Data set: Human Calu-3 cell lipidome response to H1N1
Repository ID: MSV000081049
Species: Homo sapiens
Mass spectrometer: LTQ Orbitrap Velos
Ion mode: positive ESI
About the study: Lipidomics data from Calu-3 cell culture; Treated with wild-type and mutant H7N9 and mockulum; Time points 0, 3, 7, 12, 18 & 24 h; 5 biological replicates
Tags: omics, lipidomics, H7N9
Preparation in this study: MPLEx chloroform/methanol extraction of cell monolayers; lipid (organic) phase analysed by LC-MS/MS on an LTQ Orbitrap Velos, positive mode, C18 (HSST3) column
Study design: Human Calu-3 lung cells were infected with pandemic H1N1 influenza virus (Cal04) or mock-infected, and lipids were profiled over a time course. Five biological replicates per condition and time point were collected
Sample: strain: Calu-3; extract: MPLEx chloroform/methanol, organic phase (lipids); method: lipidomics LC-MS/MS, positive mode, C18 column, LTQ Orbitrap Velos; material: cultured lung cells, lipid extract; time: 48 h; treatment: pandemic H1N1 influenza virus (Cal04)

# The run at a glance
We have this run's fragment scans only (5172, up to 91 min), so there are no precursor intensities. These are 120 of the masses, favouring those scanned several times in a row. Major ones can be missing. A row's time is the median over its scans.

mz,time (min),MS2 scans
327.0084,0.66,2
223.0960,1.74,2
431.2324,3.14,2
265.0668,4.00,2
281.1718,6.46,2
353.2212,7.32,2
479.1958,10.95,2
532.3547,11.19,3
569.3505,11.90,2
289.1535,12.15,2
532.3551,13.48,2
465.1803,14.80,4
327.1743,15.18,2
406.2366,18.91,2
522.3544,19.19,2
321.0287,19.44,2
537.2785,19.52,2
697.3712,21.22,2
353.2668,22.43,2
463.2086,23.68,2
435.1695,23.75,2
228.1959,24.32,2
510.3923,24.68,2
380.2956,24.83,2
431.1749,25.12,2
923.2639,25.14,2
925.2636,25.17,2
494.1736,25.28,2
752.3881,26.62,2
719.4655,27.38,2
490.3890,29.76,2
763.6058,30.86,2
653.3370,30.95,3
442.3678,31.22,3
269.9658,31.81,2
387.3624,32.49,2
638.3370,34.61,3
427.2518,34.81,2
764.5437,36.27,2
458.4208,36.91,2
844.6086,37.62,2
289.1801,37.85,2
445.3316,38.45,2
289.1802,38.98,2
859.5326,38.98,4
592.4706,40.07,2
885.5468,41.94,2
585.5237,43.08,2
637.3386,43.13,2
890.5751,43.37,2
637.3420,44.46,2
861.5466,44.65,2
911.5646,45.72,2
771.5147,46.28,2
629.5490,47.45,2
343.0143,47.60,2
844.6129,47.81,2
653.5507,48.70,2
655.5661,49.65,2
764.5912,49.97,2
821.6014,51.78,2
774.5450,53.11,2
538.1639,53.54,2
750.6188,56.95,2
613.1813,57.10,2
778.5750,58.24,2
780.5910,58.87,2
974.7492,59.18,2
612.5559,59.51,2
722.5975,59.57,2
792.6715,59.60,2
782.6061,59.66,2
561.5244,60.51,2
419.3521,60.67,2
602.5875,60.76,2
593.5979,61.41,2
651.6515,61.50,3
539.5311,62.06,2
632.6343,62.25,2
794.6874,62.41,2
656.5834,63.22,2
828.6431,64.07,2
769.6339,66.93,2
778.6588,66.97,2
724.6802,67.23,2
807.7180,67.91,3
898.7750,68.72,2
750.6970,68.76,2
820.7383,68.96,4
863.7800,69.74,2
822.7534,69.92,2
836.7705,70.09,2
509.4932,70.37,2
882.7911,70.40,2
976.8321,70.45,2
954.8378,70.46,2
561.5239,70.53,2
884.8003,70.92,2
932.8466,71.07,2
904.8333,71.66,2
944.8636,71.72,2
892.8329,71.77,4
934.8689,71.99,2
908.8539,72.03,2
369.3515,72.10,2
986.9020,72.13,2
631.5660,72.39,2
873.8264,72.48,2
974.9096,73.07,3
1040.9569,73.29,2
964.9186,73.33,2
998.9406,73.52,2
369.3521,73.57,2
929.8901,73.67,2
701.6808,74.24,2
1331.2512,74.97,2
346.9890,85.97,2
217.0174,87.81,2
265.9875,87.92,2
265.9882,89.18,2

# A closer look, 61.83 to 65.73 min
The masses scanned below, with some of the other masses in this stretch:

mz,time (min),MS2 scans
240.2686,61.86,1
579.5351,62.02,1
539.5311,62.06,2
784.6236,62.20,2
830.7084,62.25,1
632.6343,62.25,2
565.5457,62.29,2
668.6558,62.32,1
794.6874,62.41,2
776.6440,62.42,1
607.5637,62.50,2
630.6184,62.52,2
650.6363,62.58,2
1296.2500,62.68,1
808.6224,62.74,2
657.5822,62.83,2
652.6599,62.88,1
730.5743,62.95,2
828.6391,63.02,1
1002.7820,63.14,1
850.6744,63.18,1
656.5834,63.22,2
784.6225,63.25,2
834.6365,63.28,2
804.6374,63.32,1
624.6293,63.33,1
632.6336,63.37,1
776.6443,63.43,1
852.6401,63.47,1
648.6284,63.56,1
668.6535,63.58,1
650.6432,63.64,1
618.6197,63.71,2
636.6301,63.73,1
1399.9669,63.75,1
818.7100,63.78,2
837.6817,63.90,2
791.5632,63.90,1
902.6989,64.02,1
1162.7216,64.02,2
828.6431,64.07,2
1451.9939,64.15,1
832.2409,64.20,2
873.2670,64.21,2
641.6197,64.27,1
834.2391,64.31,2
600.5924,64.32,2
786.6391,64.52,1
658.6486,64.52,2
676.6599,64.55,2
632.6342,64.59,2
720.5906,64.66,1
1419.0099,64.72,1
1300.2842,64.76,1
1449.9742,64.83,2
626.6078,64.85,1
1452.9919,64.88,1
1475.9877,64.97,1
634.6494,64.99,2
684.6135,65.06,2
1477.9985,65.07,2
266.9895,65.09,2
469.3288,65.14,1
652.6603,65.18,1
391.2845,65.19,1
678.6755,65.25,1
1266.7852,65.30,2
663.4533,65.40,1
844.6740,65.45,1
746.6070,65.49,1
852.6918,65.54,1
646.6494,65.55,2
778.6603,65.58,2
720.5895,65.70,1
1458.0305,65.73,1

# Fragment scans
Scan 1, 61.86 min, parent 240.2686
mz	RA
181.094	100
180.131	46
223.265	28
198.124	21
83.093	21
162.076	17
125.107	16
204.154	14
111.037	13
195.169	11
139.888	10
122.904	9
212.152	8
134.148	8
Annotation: No confident formula. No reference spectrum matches.

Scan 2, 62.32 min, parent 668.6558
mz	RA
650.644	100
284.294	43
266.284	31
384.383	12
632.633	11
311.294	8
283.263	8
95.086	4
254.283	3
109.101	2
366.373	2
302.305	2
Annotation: Ion C42H86NO4+, likely [M+H]+ of C42H85NO4; structure open. (p = 1.00). Class: Sphingolipids.
Fragment ions: 266.284 C18H36N+ | 283.263 C18H35O2+ | 284.294 C18H38NO+ | 311.294 C20H39O2+ | 384.383 C24H50NO2+ | 632.633 C42H82NO2+ (2 H2O lost) | 650.644 C42H84NO3+ (H2O lost)

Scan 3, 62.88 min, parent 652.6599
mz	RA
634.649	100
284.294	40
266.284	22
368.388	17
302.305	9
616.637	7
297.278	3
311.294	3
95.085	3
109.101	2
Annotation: Ion C42H86NO3+, likely [M+H]+ of C42H85NO3; structure open. (p = 0.99). Class: Sphingolipids.
Fragment ions: 266.284 C18H36N+ | 284.294 C18H38NO+ | 302.305 C18H40NO2+ | 368.388 C24H50NO+ | 616.637 C42H82NO+ (2 H2O lost) | 634.649 C42H84NO2+ (H2O lost)

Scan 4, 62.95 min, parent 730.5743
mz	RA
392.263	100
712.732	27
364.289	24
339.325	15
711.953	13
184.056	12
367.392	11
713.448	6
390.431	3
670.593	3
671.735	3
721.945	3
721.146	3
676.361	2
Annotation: Best ion formula, uncertain: C41H81NO7P+. (p = 0.56). Class: Glycerophospholipids.
Fragment ions: 339.325 C22H43O2+ | 367.392 C25H51O+

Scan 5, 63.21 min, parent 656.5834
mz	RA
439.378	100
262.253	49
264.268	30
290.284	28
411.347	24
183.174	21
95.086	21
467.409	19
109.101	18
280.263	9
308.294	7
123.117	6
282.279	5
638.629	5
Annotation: The ion is C39H78NO6+. (p = 1.00). Class: Glycerolipids.
Fragment ions: 95.086 C7H11+ | 109.101 C8H13+ | 123.117 C9H15+ | 183.174 C12H23O+ | 262.253 C18H32N+ | 264.268 C18H34N+ | 280.263 C18H34NO+ | 282.279 C18H36NO+ | 290.284 C20H36N+ | 308.294 C20H38NO+ | 411.347 C25H47O4+ | 439.378 C27H51O4+ | 467.409 C29H55O4+

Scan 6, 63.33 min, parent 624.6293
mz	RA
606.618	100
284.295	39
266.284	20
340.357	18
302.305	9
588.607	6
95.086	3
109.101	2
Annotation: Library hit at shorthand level: Cer 40:0;O2 | C40H81NO3 | [M+H]+. Class: ceramide.
Fragment ions: 95.086 C7H11+ | 109.101 C8H13+ | 266.284 C18H36N+ | 284.295 C18H38NO+ | 302.305 C18H40NO2+ | 340.357 C22H46NO+ | 588.607 C40H78NO+ (2 H2O lost) | 606.618 C40H80NO2+ (H2O lost)

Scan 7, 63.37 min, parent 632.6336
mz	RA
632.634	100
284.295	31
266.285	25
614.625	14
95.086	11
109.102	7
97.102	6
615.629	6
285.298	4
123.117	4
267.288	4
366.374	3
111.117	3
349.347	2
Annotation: The ion is C42H82NO2+. (p = 0.99).
Fragment ions: 95.086 C7H11+ | 97.102 C7H13+ | 109.102 C8H13+ | 111.117 C8H15+ | 123.117 C9H15+ | 266.285 C18H36N+ | 284.295 C18H38NO+ | 349.347 C24H45O+ | 366.374 C24H48NO+ | 614.625 C42H80NO+ (H2O lost) | 632.634 C42H82NO2+ (precursor)

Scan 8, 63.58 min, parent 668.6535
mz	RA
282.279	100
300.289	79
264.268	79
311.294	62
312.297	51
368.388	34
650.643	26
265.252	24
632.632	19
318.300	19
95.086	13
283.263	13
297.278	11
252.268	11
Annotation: Likely the lipid Cer 42:0;O3 (C42H85NO4, [M+H]+). (p = 0.73).
Fragment ions: 95.086 C7H11+ | 252.268 C17H34N+ | 264.268 C18H34N+ | 265.252 C18H33O+ | 282.279 C18H36NO+ | 283.263 C18H35O2+ | 297.278 C19H37O2+ | 300.289 C18H38NO2+ | 311.294 C20H39O2+ | 318.300 C18H40NO3+ | 368.388 C24H50NO+ | 632.632 C42H82NO2+ (2 H2O lost) | 650.643 C42H84NO3+ (H2O lost)

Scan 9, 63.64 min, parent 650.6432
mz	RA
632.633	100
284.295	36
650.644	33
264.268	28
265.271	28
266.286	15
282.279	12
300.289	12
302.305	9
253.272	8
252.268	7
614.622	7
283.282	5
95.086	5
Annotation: Comes out with scan 8, and the two masses fit one molecule, C42H85NO4, as [M+H]+ there and [M+H-H2O]+ here. So this ion is probably C42H84NO3+.
Fragment ions: 95.086 C7H11+ | 252.268 C17H34N+ | 264.268 C18H34N+ | 266.286 C18H36N+ | 282.279 C18H36NO+ | 284.295 C18H38NO+ | 300.289 C18H38NO2+ | 302.305 C18H40NO2+ | 614.622 C42H80NO+ (2 H2O lost) | 632.633 C42H82NO2+ (H2O lost) | 650.644 C42H84NO3+ (precursor)

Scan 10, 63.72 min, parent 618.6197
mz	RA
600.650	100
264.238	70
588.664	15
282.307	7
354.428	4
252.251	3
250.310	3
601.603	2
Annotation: The ion is C41H80NO2+. A better scan would help confirm this. Much of the strong signal is not assigned to this ion.

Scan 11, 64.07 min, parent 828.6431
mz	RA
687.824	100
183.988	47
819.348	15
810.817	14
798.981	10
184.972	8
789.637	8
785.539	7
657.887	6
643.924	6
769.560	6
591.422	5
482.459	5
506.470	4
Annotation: The ion is C47H91NO8P+. A better scan would help confirm this. Much of the strong signal is not assigned to this ion.

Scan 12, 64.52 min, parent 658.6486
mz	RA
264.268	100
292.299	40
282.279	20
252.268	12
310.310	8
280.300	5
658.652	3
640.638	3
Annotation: Level 3: Cer 44:2;O2 | C44H85NO3 | [M+H-H2O]+.
Fragment ions: 252.268 C17H34N+ | 264.268 C18H34N+ | 280.300 C19H38N+ | 282.279 C18H36NO+ | 292.299 C20H38N+ | 310.310 C20H40NO+ | 658.652 C44H84NO2+ (precursor)

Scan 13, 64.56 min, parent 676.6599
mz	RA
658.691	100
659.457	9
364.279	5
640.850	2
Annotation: The ion is C44H86NO3+. A better scan would help confirm this. Much of the strong signal is not assigned to this ion.

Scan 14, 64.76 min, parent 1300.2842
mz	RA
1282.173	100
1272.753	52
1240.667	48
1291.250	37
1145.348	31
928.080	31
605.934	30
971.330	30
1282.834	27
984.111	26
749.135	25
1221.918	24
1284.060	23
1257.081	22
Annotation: Best ion formula, uncertain: C84H167N2O6+. Another ion of the same compound would help confirm this. Much of the strong signal is not assigned to this ion.

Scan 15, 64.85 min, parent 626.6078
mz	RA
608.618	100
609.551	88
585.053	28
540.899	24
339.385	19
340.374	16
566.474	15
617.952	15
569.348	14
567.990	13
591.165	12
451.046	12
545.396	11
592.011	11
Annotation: Best ion formula, uncertain: C39H80NO4+.

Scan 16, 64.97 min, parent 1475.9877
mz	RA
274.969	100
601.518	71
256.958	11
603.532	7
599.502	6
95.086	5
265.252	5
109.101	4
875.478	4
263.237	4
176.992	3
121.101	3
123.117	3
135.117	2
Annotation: Best ion formula, uncertain: C81H146NaO17P2+. (p = 0.71). Class: Glycerophospholipids.
Fragment ions: 95.086 C7H11+ | 109.101 C8H13+ | 256.958 C3H8NaO8P2+ | 265.252 C18H33O+ | 274.969 C3H10NaO9P2+

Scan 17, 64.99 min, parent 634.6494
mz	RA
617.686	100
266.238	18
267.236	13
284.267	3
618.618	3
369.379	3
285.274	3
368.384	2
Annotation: Best ion formula, uncertain: C42H84NO2+. Much of the strong signal is not assigned to this ion.

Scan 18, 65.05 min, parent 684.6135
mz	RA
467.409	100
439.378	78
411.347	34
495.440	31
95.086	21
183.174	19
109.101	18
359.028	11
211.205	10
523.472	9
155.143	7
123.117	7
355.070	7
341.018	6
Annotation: Level 3: TG 38:0 | C41H78O6 | [M+NH4]+.
Fragment ions: 95.086 C7H11+ | 109.101 C8H13+ | 123.117 C9H15+ | 155.143 C10H19O+ | 183.174 C12H23O+ | 211.205 C14H27O+ | 411.347 C25H47O4+ | 439.378 C27H51O4+ | 467.409 C29H55O4+ | 495.440 C31H59O4+ | 523.472 C33H63O4+

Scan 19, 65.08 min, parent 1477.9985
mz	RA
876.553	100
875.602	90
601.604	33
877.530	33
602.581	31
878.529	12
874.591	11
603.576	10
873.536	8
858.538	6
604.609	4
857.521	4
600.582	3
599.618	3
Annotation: Best ion formula, uncertain: C81H146NaO17P2+. What was isolated is the M+2 isotope of that ion.

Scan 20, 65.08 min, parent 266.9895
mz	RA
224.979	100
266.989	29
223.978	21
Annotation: Likely inorganic or metal-containing ion. (p = 0.80)

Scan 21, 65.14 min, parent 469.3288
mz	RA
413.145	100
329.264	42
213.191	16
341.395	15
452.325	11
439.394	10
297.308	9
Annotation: Best ion formula, uncertain: C28H46NaO4+. Another ion of the same compound would help confirm this.

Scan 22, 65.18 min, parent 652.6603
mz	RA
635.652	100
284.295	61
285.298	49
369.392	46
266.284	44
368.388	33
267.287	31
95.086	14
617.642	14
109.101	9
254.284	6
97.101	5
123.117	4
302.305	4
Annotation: The ion is C42H86NO3+.

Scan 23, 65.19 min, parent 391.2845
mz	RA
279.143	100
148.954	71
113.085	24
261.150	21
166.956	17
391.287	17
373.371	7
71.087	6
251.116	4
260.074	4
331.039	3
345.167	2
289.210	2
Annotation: Best ion formula, uncertain: C24H39O4+. A better scan would help confirm this. Much of the strong signal is not assigned to this ion.

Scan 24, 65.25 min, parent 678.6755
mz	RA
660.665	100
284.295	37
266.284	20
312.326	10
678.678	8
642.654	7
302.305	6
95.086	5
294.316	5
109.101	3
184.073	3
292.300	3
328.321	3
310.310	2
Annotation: Ion C44H88NO3+, likely [M+H]+ of C44H87NO3; structure open. (p = 0.98). Class: Sphingolipids.
Fragment ions: 95.086 C7H11+ | 266.284 C18H36N+ | 284.295 C18H38NO+ | 294.316 C20H40N+ | 302.305 C18H40NO2+ | 312.326 C20H42NO+ | 642.654 C44H84NO+ (2 H2O lost) | 660.665 C44H86NO2+ (H2O lost) | 678.678 C44H88NO3+ (precursor)

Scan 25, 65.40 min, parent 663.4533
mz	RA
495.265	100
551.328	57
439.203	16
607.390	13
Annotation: [M+H]+ of C42H63O4P, probably Tris(2,4-di-tert-butylphenyl)phosphate, CC(C)(C)c1ccc(OP(=O)(Oc2ccc(C(C)(C)C)cc2C(C)(C)C)Oc2ccc(C(C)(C)C)cc2C(C)(C)C)c(C(C)(C)C)c1. (p = 0.80). Class: Organic phosphoric acids and derivatives.
Possible structures for C42H63O4P [M+H]+ (probability): Tris(2,4-di-tert-butylphenyl)phosphate, CC(C)(C)c1ccc(OP(=O)(Oc2ccc(C(C)(C)C)cc2C(C)(C)C)Oc2ccc(C(C)(C)C)cc2C(C)(C)C)c(C(C)(C)C)c1: 80% | tris(3,5-ditert-butylphenyl) phosphate, CC(C)(C)c1cc(OP(=O)(Oc2cc(C(C)(C)C)cc(C(C)(C)C)c2)Oc2cc(C(C)(C)C)cc(C(C)(C)C)c2)cc(C(C)(C)C)c1: 4% | something else: 16%
Fragment ions: 439.203 C26H32O4P+ | 495.265 C30H40O4P+ | 551.328 C34H48O4P+ | 607.390 C38H56O4P+ (C4H8 lost)

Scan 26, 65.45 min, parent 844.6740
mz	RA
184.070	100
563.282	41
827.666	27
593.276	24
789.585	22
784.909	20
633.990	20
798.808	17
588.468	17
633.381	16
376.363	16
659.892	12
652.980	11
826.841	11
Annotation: Best ion formula, uncertain: C48H95NO8P+. A better scan would help confirm this.

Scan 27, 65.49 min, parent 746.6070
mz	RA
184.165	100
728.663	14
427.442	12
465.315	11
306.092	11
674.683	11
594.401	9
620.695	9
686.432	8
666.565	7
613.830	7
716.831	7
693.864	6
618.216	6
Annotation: Best ion formula, uncertain: C42H85NO7P+.

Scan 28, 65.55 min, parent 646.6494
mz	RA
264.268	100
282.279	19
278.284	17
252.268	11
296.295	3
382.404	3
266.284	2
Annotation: [M+H-H2O]+ of Cer 18:1;O2/25:0, C43H85NO3 (rule-based lipid annotation). Double-bond positions are not determined.
Fragment ions: 252.268 C17H34N+ | 264.268 C18H34N+ | 278.284 C19H36N+ | 282.279 C18H36NO+

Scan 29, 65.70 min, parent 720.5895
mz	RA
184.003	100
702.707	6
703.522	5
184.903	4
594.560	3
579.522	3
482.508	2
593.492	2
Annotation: Best ion formula, uncertain: C40H83NO7P+.

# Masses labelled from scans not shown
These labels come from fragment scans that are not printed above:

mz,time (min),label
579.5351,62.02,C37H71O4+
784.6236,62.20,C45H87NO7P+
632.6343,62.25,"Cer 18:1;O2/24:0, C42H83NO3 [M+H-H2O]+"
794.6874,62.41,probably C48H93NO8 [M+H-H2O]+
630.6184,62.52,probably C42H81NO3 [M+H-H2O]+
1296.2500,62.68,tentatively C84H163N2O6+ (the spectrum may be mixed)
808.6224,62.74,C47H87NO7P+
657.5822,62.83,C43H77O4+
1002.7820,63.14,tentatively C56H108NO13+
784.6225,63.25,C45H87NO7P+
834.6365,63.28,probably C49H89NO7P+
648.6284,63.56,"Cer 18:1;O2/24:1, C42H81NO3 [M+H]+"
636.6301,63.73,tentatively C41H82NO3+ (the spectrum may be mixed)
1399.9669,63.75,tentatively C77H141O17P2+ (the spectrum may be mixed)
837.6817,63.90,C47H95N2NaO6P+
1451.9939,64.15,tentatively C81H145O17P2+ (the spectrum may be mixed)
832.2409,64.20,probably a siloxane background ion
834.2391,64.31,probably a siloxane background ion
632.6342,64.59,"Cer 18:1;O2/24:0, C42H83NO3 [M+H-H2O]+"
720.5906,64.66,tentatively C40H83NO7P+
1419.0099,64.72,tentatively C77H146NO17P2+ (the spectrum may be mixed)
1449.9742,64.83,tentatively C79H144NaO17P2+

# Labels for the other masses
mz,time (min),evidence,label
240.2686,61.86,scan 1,no label
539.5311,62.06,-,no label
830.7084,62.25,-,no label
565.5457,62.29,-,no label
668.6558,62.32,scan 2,probably C42H85NO4 [M+H]+
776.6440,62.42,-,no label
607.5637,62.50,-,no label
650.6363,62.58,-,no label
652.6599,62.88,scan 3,probably C42H85NO3 [M+H]+
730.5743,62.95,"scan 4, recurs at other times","tentatively C41H81NO7P+ (perhaps background, or a peak's tail)"
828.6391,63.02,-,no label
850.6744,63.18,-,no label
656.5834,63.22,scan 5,C39H78NO6+
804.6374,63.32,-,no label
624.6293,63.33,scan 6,"putatively Cer 40:0;O2, C40H81NO3 [M+H]+"
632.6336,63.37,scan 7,C42H82NO2+
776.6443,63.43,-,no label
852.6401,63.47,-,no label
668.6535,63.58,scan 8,"likely Cer 42:0;O3, C42H85NO4 [M+H]+"
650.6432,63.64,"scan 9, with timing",probably [M+H-H2O]+ of the molecule that gives 668.6535 (likely Cer 42:0;O3)
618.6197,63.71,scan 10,probably C41H80NO2+ (the spectrum may be mixed)
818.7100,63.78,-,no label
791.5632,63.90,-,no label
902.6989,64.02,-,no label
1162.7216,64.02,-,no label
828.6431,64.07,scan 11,probably C47H91NO8P+ (the spectrum may be mixed)
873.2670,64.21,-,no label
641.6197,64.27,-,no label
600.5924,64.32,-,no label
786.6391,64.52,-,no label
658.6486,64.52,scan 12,"Cer 44:2;O2, C44H85NO3 [M+H-H2O]+"
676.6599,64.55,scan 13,probably C44H86NO3+ (the spectrum may be mixed)
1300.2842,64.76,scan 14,tentatively C84H167N2O6+ (the spectrum may be mixed)
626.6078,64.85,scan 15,tentatively C39H80NO4+
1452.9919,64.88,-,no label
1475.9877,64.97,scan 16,tentatively C81H146NaO17P2+
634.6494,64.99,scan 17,tentatively C42H84NO2+ (the spectrum may be mixed)
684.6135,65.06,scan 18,"TG 38:0, C41H78O6 [M+NH4]+"
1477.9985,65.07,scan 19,perhaps an isotope peak of C81H146NaO17P2+
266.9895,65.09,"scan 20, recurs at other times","probably an inorganic or metal-containing ion (perhaps background, or a peak's tail)"
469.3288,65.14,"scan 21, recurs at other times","tentatively C28H46NaO4+ (perhaps background, or a peak's tail)"
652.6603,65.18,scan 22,probably C42H86NO3+
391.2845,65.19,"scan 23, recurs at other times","tentatively C24H39O4+ (the spectrum may be mixed) (perhaps background, or a peak's tail)"
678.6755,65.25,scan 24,probably C44H87NO3 [M+H]+
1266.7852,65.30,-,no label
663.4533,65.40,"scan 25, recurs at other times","likely Tris(2,4-di-tert-butylphenyl)phosphate, C42H63O4P [M+H]+, usually a lab contaminant (perhaps background, or a peak's tail)"
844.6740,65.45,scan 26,tentatively C48H95NO8P+
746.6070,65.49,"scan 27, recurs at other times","tentatively C42H85NO7P+ (perhaps background, or a peak's tail)"
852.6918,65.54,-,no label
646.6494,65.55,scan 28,"Cer 18:1;O2/25:0, C43H85NO3 [M+H-H2O]+"
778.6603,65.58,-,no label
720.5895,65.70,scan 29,tentatively C40H83NO7P+
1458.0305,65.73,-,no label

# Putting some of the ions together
- At 63.58 min, 2 masses probably come from one molecule, likely Cer 42:0;O3 (C42H85NO4): 668.6535 [M+H]+ and 650.6432 [M+H-H2O]+.